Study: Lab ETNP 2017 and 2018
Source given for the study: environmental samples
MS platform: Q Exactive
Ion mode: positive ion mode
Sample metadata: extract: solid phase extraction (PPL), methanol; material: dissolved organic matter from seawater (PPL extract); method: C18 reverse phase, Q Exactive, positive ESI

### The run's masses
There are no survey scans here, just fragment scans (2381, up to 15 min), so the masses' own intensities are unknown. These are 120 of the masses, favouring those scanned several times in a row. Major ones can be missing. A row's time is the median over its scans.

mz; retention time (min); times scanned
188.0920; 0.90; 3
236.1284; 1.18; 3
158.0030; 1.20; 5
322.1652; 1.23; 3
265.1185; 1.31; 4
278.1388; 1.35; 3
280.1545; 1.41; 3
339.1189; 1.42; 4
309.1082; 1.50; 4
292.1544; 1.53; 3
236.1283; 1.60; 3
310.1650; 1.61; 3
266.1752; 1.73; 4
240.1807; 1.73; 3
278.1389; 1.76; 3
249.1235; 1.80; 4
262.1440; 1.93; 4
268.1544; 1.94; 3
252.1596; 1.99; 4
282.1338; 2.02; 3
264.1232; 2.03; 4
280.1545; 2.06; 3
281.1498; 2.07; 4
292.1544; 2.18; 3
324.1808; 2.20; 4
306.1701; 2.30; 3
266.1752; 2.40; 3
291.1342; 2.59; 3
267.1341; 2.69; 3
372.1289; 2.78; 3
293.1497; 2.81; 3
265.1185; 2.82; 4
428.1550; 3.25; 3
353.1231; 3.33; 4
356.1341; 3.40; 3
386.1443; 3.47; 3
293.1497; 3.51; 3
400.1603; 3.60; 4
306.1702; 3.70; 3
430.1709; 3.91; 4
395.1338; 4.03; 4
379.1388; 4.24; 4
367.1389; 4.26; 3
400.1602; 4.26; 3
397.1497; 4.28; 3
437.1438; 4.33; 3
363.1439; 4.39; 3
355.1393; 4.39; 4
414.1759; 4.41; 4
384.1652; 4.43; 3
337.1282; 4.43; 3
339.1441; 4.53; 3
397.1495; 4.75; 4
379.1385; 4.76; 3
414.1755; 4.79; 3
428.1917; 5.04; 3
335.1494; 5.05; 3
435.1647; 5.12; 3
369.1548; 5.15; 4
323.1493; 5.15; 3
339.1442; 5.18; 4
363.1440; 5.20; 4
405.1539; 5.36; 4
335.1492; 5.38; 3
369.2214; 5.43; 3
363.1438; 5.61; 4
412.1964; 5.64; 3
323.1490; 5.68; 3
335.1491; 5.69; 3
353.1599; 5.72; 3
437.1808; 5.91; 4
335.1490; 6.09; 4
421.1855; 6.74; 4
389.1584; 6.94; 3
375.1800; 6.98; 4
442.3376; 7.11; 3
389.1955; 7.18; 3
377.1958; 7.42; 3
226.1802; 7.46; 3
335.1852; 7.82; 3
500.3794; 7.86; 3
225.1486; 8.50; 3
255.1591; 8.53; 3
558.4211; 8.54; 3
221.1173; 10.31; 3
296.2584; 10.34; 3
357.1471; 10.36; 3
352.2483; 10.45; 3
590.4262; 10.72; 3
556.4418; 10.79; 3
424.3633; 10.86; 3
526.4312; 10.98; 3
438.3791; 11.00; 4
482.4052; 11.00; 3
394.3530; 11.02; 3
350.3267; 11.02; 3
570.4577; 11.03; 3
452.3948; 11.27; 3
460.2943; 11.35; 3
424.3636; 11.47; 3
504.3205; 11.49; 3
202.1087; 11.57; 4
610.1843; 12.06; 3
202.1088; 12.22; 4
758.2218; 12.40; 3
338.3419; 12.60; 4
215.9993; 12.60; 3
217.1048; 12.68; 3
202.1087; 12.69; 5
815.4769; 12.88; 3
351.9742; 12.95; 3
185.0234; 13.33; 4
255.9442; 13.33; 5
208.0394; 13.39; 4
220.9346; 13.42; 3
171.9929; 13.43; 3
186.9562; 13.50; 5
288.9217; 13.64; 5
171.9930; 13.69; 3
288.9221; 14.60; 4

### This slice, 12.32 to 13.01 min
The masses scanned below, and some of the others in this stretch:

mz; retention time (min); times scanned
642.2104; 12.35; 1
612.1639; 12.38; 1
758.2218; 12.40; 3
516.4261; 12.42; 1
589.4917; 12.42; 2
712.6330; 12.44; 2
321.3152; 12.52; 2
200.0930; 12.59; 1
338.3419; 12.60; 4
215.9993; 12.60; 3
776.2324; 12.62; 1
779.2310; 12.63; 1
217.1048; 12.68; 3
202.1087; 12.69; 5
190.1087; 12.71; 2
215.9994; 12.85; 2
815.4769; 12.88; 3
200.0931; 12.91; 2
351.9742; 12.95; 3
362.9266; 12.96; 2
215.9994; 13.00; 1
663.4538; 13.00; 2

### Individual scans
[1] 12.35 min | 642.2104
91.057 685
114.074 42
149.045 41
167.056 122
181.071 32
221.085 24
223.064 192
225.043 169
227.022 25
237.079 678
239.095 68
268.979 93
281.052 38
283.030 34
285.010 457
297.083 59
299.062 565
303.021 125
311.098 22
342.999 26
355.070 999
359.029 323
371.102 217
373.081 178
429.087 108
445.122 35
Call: Likely siloxane background ion. Estimated probability 0.95.

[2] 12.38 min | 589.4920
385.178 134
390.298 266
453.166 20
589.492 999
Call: Composition C34H66N2NaO4+; not identified further. Another ion of the same compound would help confirm this. Estimated probability 0.94.
Assigned peaks: 589.492 = C34H66N2NaO4+ precursor | 390.298 = C22H41NNaO3+ (loss of C12H25NO)

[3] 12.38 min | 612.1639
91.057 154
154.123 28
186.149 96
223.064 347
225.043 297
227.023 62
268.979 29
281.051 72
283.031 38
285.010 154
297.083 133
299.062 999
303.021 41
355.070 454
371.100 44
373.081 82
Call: Likely siloxane background ion. Estimated probability 0.95.

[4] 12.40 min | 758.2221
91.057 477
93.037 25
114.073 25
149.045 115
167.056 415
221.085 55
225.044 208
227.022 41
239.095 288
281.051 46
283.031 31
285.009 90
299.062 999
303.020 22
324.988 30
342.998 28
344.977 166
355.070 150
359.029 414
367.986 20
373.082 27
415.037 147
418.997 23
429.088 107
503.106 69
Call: Likely siloxane background ion. Estimated probability 0.95.

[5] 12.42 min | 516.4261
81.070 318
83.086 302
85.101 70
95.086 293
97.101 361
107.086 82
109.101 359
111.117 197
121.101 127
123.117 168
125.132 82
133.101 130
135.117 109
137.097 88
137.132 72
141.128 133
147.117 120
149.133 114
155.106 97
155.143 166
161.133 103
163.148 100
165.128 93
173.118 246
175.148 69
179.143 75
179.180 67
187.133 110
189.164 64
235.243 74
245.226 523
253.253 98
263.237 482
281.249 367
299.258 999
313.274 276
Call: Likely formula C29H54O6 ([M+NH4]+, ion C29H58NO6+). Estimated probability 0.97.
Assigned peaks: 313.274 = C19H37O3+ | 299.258 = C18H35O3+ | 281.249 = C18H33O2+ | 263.237 = C18H31O+ | 253.253 = C17H33O+ | 245.226 = C18H29+ | 189.164 = C14H21+ | 187.133 = C10H19O3+ | 179.180 = C13H23+ | 179.143 = C12H19O+ | 175.148 = C13H19+ | 173.118 = C9H17O3+ | 165.128 = C11H17O+ | 163.148 = C12H19+ | 161.133 = C12H17+ | 155.143 = C10H19O+ | 155.106 = C9H15O2+ | 149.133 = C11H17+ | 147.117 = C11H15+ | 141.128 = C9H17O+ | 137.132 = C10H17+ | 137.097 = C9H13O+ | 135.117 = C10H15+ | 133.101 = C10H13+ | 125.132 = C9H17+ | 123.117 = C9H15+ | 121.101 = C9H13+ | 111.117 = C8H15+ | 109.101 = C8H13+ | 107.086 = C8H11+ | 97.101 = C7H13+ | 95.086 = C7H11+ | 85.101 = C6H13+ | 83.086 = C6H11+ | 81.070 = C6H9+

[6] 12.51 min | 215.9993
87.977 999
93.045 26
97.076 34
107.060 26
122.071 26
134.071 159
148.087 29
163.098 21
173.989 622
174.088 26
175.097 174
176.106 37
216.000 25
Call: Neutral losses: C2H2O to 173.989.

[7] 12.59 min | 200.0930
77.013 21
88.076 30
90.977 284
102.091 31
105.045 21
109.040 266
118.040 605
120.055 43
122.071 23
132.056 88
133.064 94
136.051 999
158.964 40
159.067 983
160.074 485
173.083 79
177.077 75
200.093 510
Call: Composition C10H10N5+; not identified further. Estimated probability 0.93.
Assigned peaks: 200.093 = C10H10N5+ precursor | 173.083 = C9H9N4+ (loss of HCN) | 160.074 = C8H8N4+• | 159.067 = C8H7N4+ (loss of C2H3N) | 132.056 = C7H6N3+ (loss of C3H4N2) | 120.055 = C6H6N3+ (loss of C4H4N2) | 118.040 = C6H4N3+ (loss of C4H6N2)

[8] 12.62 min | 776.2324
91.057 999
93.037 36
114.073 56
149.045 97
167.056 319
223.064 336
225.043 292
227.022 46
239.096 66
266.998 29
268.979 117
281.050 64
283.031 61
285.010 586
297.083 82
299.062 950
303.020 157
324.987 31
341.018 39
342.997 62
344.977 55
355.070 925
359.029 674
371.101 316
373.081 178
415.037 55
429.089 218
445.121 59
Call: Likely siloxane background ion. Estimated probability 0.95.

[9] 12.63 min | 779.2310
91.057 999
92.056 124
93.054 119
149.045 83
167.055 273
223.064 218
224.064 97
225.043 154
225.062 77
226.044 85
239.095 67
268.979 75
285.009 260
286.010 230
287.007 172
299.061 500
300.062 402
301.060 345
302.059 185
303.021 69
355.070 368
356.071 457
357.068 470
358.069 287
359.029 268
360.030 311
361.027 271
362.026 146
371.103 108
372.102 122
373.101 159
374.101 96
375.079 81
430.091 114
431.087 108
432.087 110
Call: By mass alone: 149.045 C5H9O5+, 93.054 C3H9O3+.

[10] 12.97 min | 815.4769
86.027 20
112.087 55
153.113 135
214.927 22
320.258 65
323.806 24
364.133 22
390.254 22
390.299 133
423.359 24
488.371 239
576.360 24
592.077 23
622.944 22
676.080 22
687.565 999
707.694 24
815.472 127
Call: By mass alone: 153.113 C7H13N4+, 112.087 C5H10N3+.

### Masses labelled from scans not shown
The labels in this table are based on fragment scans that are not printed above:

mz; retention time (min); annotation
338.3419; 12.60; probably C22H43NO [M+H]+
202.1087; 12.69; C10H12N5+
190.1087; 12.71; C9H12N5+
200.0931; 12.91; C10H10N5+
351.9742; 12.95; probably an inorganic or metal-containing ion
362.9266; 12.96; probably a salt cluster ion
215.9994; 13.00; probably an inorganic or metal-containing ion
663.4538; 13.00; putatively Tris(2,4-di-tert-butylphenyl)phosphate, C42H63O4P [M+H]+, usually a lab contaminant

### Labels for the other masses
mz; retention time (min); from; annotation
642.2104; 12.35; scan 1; probably a siloxane background ion
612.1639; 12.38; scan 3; probably a siloxane background ion
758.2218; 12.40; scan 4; probably a siloxane background ion
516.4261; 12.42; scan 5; probably C29H54O6 [M+NH4]+
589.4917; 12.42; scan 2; probably C34H66N2NaO4+
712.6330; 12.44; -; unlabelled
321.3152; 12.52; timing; probably [M+H-NH3]+ of the molecule that gives 338.3419 (C22H43NO)
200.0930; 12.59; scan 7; C10H10N5+
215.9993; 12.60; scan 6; unlabelled
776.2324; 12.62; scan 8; probably a siloxane background ion
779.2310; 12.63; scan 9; unlabelled
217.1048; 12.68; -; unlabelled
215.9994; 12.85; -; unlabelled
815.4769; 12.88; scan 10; unlabelled

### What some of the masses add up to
- At 12.60 min, 2 masses probably come from one molecule, C22H43NO: 338.3419 [M+H]+ and 321.3152 [M+H-NH3]+.